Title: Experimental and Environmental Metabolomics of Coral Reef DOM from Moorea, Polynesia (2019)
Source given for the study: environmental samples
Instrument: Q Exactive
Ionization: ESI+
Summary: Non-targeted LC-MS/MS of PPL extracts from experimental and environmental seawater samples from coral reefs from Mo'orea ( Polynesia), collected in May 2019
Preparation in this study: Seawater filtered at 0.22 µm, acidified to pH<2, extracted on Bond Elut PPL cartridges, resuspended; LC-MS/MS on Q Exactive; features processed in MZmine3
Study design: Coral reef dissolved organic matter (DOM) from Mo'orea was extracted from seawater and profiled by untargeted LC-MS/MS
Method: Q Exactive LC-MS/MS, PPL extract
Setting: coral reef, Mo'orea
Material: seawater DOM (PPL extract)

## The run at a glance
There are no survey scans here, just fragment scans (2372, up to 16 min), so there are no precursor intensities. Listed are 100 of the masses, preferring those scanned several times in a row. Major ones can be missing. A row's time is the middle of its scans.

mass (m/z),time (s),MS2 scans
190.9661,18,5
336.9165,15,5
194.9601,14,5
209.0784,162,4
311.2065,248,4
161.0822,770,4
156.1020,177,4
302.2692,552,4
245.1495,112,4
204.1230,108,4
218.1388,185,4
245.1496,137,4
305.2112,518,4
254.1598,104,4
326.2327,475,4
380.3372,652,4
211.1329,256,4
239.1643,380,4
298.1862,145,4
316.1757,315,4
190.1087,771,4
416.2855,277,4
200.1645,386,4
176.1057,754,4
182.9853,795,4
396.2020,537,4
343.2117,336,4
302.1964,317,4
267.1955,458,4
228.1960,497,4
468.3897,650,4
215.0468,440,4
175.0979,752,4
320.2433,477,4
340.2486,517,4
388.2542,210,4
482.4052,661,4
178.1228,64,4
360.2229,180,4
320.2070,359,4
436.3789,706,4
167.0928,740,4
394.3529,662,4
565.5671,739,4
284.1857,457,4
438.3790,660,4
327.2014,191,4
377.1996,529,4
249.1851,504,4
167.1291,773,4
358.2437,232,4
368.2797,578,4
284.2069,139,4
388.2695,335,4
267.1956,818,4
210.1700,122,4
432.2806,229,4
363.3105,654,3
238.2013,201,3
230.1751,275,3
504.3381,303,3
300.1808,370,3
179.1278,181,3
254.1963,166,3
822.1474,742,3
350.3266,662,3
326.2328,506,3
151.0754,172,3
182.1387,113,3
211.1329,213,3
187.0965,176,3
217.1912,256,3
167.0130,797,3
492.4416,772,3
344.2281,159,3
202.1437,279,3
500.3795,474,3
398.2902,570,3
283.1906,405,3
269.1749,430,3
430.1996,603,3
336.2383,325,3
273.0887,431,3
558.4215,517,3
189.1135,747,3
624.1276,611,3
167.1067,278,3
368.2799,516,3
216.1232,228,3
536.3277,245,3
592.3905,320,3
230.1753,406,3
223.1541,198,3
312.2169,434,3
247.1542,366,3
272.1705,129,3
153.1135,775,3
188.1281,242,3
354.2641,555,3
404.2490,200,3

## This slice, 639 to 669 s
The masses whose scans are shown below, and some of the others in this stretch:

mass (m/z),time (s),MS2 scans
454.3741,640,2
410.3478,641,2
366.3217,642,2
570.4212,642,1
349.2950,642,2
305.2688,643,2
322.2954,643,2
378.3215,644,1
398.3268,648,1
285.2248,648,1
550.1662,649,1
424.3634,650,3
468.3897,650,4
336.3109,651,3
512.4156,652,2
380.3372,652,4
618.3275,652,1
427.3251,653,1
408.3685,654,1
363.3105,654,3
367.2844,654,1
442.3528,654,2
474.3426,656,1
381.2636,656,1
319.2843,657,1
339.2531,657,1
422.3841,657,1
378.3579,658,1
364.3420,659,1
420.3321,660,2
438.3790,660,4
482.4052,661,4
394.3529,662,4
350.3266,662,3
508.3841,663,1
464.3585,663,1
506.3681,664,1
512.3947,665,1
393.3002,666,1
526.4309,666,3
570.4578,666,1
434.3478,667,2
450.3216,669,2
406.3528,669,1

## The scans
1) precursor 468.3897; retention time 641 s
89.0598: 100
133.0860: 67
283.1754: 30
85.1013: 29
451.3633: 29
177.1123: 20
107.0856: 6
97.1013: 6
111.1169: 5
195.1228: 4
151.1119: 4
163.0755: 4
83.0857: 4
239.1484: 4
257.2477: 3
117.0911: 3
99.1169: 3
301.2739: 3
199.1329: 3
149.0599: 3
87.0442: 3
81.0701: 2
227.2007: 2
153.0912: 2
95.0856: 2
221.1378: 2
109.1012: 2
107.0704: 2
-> Ion C24H54NO7+, likely [M+NH4]+ of C24H50O7; structure open. Class: Organooxygen compounds.
Peaks:
- m/z 85.1013 C6H13+
- m/z 97.1013 C7H13+
- m/z 107.0856 C8H11+
- m/z 111.1169 C8H15+
- m/z 283.1754 C12H27O7+
- m/z 451.3633 C24H51O7+
Candidates for C24H50O7 [M+NH4]+, with the chance of each:
- Hexaethylene glycol monododecyl ether, CCCCCCCCCCCCOCCOCCOCCOCCOCCOCCO, p=0.38
- CCCCCCCCCCC(C)OCCOCCOCCOCCOCCOCCO (in silico), p=0.05
- not listed, p=0.57

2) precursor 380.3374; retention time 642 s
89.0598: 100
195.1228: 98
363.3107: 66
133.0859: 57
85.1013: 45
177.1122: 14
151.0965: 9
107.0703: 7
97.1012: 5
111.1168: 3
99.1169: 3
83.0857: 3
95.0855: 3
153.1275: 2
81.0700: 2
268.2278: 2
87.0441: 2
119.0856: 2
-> [M+NH4]+ of C20H42O5; probably 3,6,9,12-Tetraoxatetracosan-1-ol, CCCCCCCCCCCCOCCOCCOCCOCCO or a near isomer. Class: Organooxygen compounds.
Peaks:
- m/z 85.1013 C6H13+
- m/z 97.1012 C7H13+
- m/z 107.0703 C4H11O3+
- m/z 151.0965 C6H15O4+
- m/z 195.1228 C8H19O5+
- m/z 363.3107 C20H43O5+

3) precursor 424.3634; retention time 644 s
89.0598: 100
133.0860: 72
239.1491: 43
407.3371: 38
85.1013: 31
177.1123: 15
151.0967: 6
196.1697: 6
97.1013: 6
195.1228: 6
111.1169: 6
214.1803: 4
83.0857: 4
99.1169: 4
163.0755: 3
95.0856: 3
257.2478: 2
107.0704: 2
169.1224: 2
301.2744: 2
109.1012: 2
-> [M+NH4]+ of C22H46O6; probably Laureth-5, CCCCCCCCCCCCOCCOCCOCCOCCOCCO or a near isomer. Class: Organooxygen compounds.
Peaks:
- m/z 85.1013 C6H13+
- m/z 97.1013 C7H13+
- m/z 111.1169 C8H15+
- m/z 151.0967 C6H15O4+
- m/z 195.1228 C8H19O5+
- m/z 196.1697 C12H22NO+
- m/z 214.1803 C12H24NO2+
- m/z 239.1491 C10H23O6+
- m/z 407.3371 C22H47O6+

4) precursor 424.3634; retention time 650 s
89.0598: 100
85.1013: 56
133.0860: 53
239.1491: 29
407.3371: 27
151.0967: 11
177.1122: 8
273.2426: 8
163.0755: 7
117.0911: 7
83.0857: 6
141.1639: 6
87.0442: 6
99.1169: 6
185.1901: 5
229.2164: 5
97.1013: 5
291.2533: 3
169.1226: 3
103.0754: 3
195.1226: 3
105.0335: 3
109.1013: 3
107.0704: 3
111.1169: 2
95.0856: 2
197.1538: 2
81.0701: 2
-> [M+NH4]+ of C22H46O6; probably Laureth-5, CCCCCCCCCCCCOCCOCCOCCOCCOCCO or a near isomer. Class: Organooxygen compounds.
Peaks:
- m/z 83.0857 C6H11+
- m/z 85.1013 C6H13+
- m/z 87.0442 C4H7O2+
- m/z 97.1013 C7H13+
- m/z 99.1169 C7H15+
- m/z 117.0911 C6H13O2+
- m/z 141.1639 C10H21+
- m/z 151.0967 C6H15O4+
- m/z 185.1901 C12H25O+
- m/z 229.2164 C14H29O2+
- m/z 239.1491 C10H23O6+
- m/z 407.3371 C22H47O6+

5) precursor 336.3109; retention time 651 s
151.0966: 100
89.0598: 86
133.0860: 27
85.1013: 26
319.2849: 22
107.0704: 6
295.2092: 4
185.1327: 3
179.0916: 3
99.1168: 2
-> [M+NH4]+ of C18H38O4; probably Triethylene Glycol Monododecyl Ether, CCCCCCCCCCCCOCCOCCOCCO or a near isomer. Class: Organooxygen compounds.
Peaks:
- m/z 85.1013 C6H13+
- m/z 107.0704 C4H11O3+
- m/z 151.0966 C6H15O4+
- m/z 319.2849 C18H39O4+

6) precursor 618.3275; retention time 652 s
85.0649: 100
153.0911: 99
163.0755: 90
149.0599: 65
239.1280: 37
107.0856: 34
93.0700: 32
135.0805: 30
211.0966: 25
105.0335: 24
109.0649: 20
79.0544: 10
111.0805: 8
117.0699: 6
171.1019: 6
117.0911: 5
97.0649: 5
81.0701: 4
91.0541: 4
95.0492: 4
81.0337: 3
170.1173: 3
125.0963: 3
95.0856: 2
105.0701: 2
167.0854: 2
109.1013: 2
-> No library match. Formula candidates: C33H48NO10+ 0.80. The first would be C33H44O10 as [M+NH4]+. If C33H48NO10+: peaks explained: 239.1280 C13H19O4+, 211.0966 C11H15O4+, 171.1019 C9H15O3+, 163.0755 C10H11O2+, 153.0911 C9H13O2+, 149.0599 C9H9O2+, 135.0805 C9H11O+, 117.0911 C6H13O2+, 117.0699 C9H9+, 111.0805 C7H11O+, 109.0649 C7H9O+, 107.0856 C8H11+, 105.0335 C7H5O+, 97.0649 C6H9O+, 95.0492 C6H7O+, 93.0700 C7H9+, 91.0541 C7H7+, 85.0649 C5H9O+, 81.0701 C6H9+, 79.0544 C6H7+.

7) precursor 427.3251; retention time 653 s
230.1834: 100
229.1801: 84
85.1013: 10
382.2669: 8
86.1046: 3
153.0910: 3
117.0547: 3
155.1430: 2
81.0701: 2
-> Tentative composition C24H44NO5+. The selected precursor is its M+1 isotope peak.

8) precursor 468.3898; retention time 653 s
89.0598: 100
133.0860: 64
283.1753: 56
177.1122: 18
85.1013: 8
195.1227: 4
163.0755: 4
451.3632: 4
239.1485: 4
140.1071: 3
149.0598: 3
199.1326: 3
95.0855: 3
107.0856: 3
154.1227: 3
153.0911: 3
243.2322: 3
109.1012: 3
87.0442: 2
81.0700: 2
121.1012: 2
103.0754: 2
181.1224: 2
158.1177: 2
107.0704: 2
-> Ion C24H54NO7+, likely [M+NH4]+ of C24H50O7; structure open. Class: Organooxygen compounds.
Peaks:
- m/z 85.1013 C6H13+
- m/z 163.0755 C10H11O2+
- m/z 195.1227 C8H19O5+
- m/z 283.1753 C12H27O7+
- m/z 451.3632 C24H51O7+
Candidates for C24H50O7 [M+NH4]+, with the chance of each:
- Hexaethylene glycol monododecyl ether, CCCCCCCCCCCCOCCOCCOCCOCCOCCOCCO, p=0.38
- CCCCCCCCCCC(C)OCCOCCOCCOCCOCCOCCO (in silico), p=0.05
- not listed, p=0.57

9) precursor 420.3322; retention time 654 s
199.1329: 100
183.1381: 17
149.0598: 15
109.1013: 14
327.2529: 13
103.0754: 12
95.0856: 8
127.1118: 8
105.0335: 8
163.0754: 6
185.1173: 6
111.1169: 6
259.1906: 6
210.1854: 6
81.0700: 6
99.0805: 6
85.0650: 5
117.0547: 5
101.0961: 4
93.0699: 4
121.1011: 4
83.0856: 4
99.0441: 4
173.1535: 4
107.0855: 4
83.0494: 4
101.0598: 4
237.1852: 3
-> [M+NH4]+ of C22H42O6; a weak lead is Bis(2-butoxyethyl) decanedioate, CCCCOCCOC(=O)CCCCCCCCC(=O)OCCOCCCC or something close to it.
Peaks:
- m/z 81.0700 C6H9+
- m/z 83.0856 C6H11+
- m/z 85.0650 C5H9O+
- m/z 93.0699 C7H9+
- m/z 95.0856 C7H11+
- m/z 99.0805 C6H11O+
- m/z 101.0961 C6H13O+
- m/z 103.0754 C5H11O2+
- m/z 105.0335 C7H5O+
- m/z 109.1013 C8H13+
- m/z 111.1169 C8H15+
- m/z 117.0547 C5H9O3+
- m/z 121.1011 C9H13+
- m/z 127.1118 C8H15O+
- m/z 149.0598 C9H9O2+
- m/z 163.0754 C10H11O2+
- m/z 183.1381 C11H19O2+
- m/z 185.1173 C10H17O3+
- m/z 199.1329 C11H19O3+
- m/z 210.1854 C13H24NO+
- m/z 259.1906 C14H27O4+
- m/z 327.2529 C19H35O4+

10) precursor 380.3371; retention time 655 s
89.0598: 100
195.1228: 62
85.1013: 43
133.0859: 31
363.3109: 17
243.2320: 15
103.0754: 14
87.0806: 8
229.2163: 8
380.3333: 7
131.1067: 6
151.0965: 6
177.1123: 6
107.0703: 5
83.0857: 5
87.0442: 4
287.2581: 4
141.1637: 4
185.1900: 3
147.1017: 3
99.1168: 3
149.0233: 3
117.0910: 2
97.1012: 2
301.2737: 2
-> [M+NH4]+ of C20H42O5; probably 3,6,9,12-Tetraoxatetracosan-1-ol, CCCCCCCCCCCCOCCOCCOCCOCCO or a near isomer. Class: Organooxygen compounds.
Peaks:
- m/z 83.0857 C6H11+
- m/z 85.1013 C6H13+
- m/z 87.0442 C4H7O2+
- m/z 87.0806 C5H11O+
- m/z 103.0754 C5H11O2+
- m/z 107.0703 C4H11O3+
- m/z 131.1067 C7H15O2+
- m/z 141.1637 C10H21+
- m/z 151.0965 C6H15O4+
- m/z 195.1228 C8H19O5+
- m/z 287.2581 C17H35O3+
- m/z 363.3109 C20H43O5+
- m/z 380.3333 precursor
Candidates for C20H42O5 [M+NH4]+, with the chance of each:
- 3,6,9,12-Tetraoxatetracosan-1-ol, CCCCCCCCCCCCOCCOCCOCCOCCO, p=0.32
- CCCCCCCCCCOCCOCCOCC(C)OCC(C)O (in silico), p=0.07
- not listed, p=0.61

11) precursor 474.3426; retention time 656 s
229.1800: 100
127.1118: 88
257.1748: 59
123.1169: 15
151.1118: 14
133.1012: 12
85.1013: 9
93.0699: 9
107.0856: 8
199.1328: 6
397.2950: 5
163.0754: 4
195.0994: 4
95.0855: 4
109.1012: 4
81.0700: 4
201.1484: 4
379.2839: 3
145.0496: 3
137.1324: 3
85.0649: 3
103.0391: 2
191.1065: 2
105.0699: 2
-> Tentative composition C25H48NO7+.
Peaks:
- m/z 85.1013 C6H13+
- m/z 93.0699 C7H9+
- m/z 107.0856 C8H11+
- m/z 123.1169 C9H15+
- m/z 127.1118 C8H15O+
- m/z 133.1012 C10H13+
- m/z 151.1118 C10H15O+
- m/z 163.0754 C10H11O2+
- m/z 199.1328 C11H19O3+
- m/z 229.1800 C13H25O3+
- m/z 257.1748 C14H25O4+
- m/z 397.2950 C23H41O5+

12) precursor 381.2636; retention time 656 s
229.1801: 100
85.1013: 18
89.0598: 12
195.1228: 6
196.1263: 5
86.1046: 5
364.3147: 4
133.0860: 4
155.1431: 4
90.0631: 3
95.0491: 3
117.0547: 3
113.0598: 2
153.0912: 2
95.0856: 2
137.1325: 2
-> Ion C22H37O5+, likely [M+H]+ of C22H36O5; structure open. A better scan would help confirm this.
Peaks:
- m/z 85.1013 C6H13+
- m/z 195.1228 C8H19O5+
- m/z 229.1801 C13H25O3+

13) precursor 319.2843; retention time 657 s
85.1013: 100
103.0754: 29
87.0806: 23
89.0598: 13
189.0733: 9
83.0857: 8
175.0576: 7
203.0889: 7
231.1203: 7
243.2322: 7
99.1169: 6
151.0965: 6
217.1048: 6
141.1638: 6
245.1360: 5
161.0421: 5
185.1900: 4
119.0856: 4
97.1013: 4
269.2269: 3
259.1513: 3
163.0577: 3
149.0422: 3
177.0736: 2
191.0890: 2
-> [M+H]+ of C18H38O4; a weak lead is Triethylene Glycol Monododecyl Ether, CCCCCCCCCCCCOCCOCCOCCO or something close to it. Class: Organooxygen compounds.
Peaks:
- m/z 83.0857 C6H11+
- m/z 85.1013 C6H13+
- m/z 87.0806 C5H11O+
- m/z 99.1169 C7H15+
- m/z 103.0754 C5H11O2+
- m/z 141.1638 C10H21+
- m/z 151.0965 C6H15O4+
- m/z 243.2322 C15H31O2+

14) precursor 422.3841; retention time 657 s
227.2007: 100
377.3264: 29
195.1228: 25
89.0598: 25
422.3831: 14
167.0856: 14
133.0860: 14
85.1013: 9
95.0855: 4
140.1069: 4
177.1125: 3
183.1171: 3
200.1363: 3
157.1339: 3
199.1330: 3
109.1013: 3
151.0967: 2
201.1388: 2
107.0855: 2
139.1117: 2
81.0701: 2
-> Ion C23H52NO5+, likely [M+NH4]+ of C23H48O5; structure open.
Peaks:
- m/z 85.1013 C6H13+
- m/z 95.0855 C7H11+
- m/z 195.1228 C8H19O5+
- m/z 227.2007 C14H27O2+
- m/z 377.3264 C21H45O5+
- m/z 422.3831 precursor
Candidates for C23H48O5 [M+NH4]+, with the chance of each:
- 2-[2-[2-(2-pentadecoxyethoxy)ethoxy]ethoxy]ethanol, CCCCCCCCCCCCCCCOCCOCCOCCOCCO, p=0.41
- not listed, p=0.59

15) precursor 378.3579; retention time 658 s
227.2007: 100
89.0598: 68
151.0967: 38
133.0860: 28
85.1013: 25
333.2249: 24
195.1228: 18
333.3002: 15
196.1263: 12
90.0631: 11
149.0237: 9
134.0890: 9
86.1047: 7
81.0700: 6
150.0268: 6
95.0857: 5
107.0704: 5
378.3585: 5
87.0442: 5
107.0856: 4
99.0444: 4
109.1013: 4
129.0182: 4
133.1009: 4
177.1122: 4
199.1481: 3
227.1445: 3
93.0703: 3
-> Tentative composition C21H48NO4+.
Peaks:
- m/z 81.0700 C6H9+
- m/z 85.1013 C6H13+
- m/z 87.0442 C4H7O2+
- m/z 95.0857 C7H11+
- m/z 107.0704 C4H11O3+
- m/z 107.0856 C8H11+
- m/z 151.0967 C6H15O4+
- m/z 333.3002 C19H41O4+
- m/z 378.3585 precursor

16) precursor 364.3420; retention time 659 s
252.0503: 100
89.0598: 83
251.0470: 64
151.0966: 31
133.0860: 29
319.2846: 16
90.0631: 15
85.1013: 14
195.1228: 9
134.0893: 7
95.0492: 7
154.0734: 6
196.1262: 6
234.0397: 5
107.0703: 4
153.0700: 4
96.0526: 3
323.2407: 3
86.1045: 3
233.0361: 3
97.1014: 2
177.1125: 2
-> Ion C20H46NO4+, likely [M+NH4]+ of C20H42O4; structure open. Some main peaks are unassigned, so the spectrum may be mixed.

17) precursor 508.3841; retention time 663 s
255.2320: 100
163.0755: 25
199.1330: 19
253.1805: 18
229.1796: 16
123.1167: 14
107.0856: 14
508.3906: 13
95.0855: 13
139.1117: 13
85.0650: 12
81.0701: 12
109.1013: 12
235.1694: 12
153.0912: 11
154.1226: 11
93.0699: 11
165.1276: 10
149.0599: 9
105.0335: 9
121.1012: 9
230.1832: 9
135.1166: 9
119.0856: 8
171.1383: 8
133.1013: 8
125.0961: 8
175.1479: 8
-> Tentative composition C26H54NO8+.
Peaks:
- m/z 81.0701 C6H9+
- m/z 85.0650 C5H9O+
- m/z 93.0699 C7H9+
- m/z 95.0855 C7H11+
- m/z 105.0335 C7H5O+
- m/z 107.0856 C8H11+
- m/z 109.1013 C8H13+
- m/z 119.0856 C9H11+
- m/z 121.1012 C9H13+
- m/z 123.1167 C9H15+
- m/z 125.0961 C8H13O+
- m/z 133.1013 C10H13+
- m/z 135.1166 C10H15+
- m/z 139.1117 C9H15O+
- m/z 149.0599 C9H9O2+
- m/z 153.0912 C9H13O2+
- m/z 154.1226 C9H16NO+
- m/z 163.0755 C10H11O2+
- m/z 165.1276 C11H17O+
- m/z 171.1383 C10H19O2+
- m/z 175.1479 C13H19+
- m/z 199.1330 C11H19O3+
- m/z 229.1796 C13H25O3+
- m/z 235.1694 C15H23O2+
- m/z 253.1805 C15H25O3+
- m/z 255.2320 C16H31O2+
- m/z 508.3906 precursor

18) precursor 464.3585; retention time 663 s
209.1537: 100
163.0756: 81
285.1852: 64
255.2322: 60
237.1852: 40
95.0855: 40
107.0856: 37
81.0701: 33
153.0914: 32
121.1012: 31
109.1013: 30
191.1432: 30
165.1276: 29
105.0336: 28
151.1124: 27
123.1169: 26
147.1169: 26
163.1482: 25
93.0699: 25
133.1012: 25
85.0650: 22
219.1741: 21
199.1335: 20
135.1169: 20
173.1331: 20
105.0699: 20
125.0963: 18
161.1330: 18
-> Tentative composition C24H50NO7+. This ion alone may not settle the call.
Peaks:
- m/z 81.0701 C6H9+
- m/z 85.0650 C5H9O+
- m/z 93.0699 C7H9+
- m/z 95.0855 C7H11+
- m/z 105.0336 C7H5O+
- m/z 105.0699 C8H9+
- m/z 107.0856 C8H11+
- m/z 109.1013 C8H13+
- m/z 121.1012 C9H13+
- m/z 123.1169 C9H15+
- m/z 125.0963 C8H13O+
- m/z 133.1012 C10H13+
- m/z 135.1169 C10H15+
- m/z 147.1169 C11H15+
- m/z 151.1124 C10H15O+
- m/z 153.0914 C9H13O2+
- m/z 161.1330 C12H17+
- m/z 163.0756 C10H11O2+
- m/z 163.1482 C12H19+
- m/z 165.1276 C11H17O+
- m/z 173.1331 C13H17+
- m/z 191.1432 C13H19O+
- m/z 199.1335 C11H19O3+
- m/z 209.1537 C13H21O2+
- m/z 219.1741 C15H23O+
- m/z 237.1852 C15H25O2+
- m/z 255.2322 C16H31O2+

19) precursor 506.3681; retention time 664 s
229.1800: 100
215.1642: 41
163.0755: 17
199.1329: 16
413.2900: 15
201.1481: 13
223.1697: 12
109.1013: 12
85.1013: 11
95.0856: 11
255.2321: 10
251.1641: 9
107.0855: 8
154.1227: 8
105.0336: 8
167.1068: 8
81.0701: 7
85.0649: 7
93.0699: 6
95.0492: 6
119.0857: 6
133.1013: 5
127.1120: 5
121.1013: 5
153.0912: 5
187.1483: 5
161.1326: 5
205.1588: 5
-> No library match. Formula candidates: C26H52NO8+ 0.62. If C26H52NO8+: assigned product ions: 413.2900 C23H41O6+, 255.2321 C16H31O2+, 251.1641 C15H23O3+, 229.1800 C13H25O3+, 223.1697 C14H23O2+, 215.1642 C12H23O3+, 205.1588 C14H21O+, 201.1481 C11H21O3+, 199.1329 C11H19O3+, 187.1483 C14H19+, 167.1068 C10H15O2+, 163.0755 C10H11O2+, 161.1326 C12H17+, 154.1227 C9H16NO+, 153.0912 C9H13O2+, 133.1013 C10H13+, 127.1120 C8H15O+, 121.1013 C9H13+, 119.0857 C9H11+, 109.1013 C8H13+, 107.0855 C8H11+, 105.0336 C7H5O+, 95.0856 C7H11+, 95.0492 C6H7O+, 93.0699 C7H9+, 85.1013 C6H13+, 85.0649 C5H9O+, 81.0701 C6H9+.

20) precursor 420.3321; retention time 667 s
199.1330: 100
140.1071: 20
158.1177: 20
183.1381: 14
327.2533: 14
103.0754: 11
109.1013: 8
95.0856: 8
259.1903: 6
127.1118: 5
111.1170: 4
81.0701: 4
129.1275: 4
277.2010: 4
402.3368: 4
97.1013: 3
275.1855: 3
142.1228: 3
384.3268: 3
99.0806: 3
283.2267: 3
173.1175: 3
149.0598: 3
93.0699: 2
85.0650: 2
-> Tentative composition C22H46NO6+.
Peaks:
- m/z 81.0701 C6H9+
- m/z 95.0856 C7H11+
- m/z 103.0754 C5H11O2+
- m/z 109.1013 C8H13+
- m/z 111.1170 C8H15+
- m/z 127.1118 C8H15O+
- m/z 129.1275 C8H17O+
- m/z 158.1177 C8H16NO2+
- m/z 183.1381 C11H19O2+
- m/z 199.1330 C11H19O3+
- m/z 259.1903 C14H27O4+
- m/z 327.2533 C19H35O4+

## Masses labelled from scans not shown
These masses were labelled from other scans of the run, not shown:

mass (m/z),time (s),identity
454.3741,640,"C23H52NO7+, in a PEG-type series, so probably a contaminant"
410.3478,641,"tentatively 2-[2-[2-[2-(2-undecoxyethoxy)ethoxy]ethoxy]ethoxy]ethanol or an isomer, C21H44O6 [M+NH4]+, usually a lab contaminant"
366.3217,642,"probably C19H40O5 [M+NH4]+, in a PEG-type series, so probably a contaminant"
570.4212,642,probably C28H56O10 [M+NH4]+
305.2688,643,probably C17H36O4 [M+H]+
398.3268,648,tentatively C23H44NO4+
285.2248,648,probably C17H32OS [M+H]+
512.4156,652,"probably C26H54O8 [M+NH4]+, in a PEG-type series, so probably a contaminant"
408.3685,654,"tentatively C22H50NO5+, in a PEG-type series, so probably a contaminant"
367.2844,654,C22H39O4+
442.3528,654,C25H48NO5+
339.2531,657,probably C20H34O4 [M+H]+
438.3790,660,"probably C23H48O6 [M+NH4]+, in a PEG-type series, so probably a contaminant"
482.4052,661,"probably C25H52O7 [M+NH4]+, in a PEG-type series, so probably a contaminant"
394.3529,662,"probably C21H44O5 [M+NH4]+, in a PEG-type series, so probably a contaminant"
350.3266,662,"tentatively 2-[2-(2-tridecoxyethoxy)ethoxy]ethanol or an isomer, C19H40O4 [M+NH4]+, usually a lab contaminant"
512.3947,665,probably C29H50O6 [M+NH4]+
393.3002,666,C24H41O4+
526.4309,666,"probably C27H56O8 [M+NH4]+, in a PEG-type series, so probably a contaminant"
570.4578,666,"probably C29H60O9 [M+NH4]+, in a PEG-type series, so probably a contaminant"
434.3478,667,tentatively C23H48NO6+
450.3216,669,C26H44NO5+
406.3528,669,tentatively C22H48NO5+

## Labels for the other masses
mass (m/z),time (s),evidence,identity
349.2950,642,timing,"probably [M+H]+ of the molecule that gives 366.3217 (C19H40O5), in a PEG-type series, so probably a contaminant"
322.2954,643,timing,probably [M+NH4]+ of the molecule that gives 305.2688 (C17H36O4)
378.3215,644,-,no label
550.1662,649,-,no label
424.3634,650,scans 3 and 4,"likely Laureth-5 or an isomer, C22H46O6 [M+NH4]+, usually a lab contaminant"
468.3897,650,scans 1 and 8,"probably C24H50O7 [M+NH4]+, in a PEG-type series, so probably a contaminant"
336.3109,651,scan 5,"likely Triethylene Glycol Monododecyl Ether or an isomer, C18H38O4 [M+NH4]+, usually a lab contaminant"
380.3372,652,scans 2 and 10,"likely 3,6,9,12-Tetraoxatetracosan-1-ol or an isomer, C20H42O5 [M+NH4]+, usually a lab contaminant"
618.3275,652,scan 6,no label
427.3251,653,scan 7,perhaps an isotope peak of C24H44NO5+
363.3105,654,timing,"probably [M+H]+ of the molecule that gives 380.3372 (likely 3,6,9,12-Tetraoxatetracosan-1-ol or an isomer), usually a lab contaminant"
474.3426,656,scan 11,tentatively C25H48NO7+
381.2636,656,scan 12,probably C22H36O5 [M+H]+
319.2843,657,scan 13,"tentatively Triethylene Glycol Monododecyl Ether or an isomer, C18H38O4 [M+H]+, usually a lab contaminant"
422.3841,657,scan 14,probably C23H48O5 [M+NH4]+
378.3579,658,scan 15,tentatively C21H48NO4+
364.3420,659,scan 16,"probably C20H42O4 [M+NH4]+ (the spectrum may be mixed), in a PEG-type series, so probably a contaminant"
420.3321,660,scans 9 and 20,"tentatively Bis(2-butoxyethyl) decanedioate or an isomer, C22H42O6 [M+NH4]+, usually a lab contaminant"
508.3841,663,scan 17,tentatively C26H54NO8+
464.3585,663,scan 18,tentatively C24H50NO7+
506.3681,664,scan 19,no label

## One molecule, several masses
- At 642 s, 2 masses probably come from one molecule, C19H40O5, in a PEG-type series, so probably a contaminant: 366.3217 [M+NH4]+ and 349.2950 [M+H]+.
- At 643 s, 2 masses probably come from one molecule, C17H36O4: 305.2688 [M+H]+ and 322.2954 [M+NH4]+.
- At 652 s, 2 masses probably come from one molecule, likely 3,6,9,12-Tetraoxatetracosan-1-ol or an isomer (C20H42O5), usually a lab contaminant: 380.3372 [M+NH4]+ and 363.3105 [M+H]+.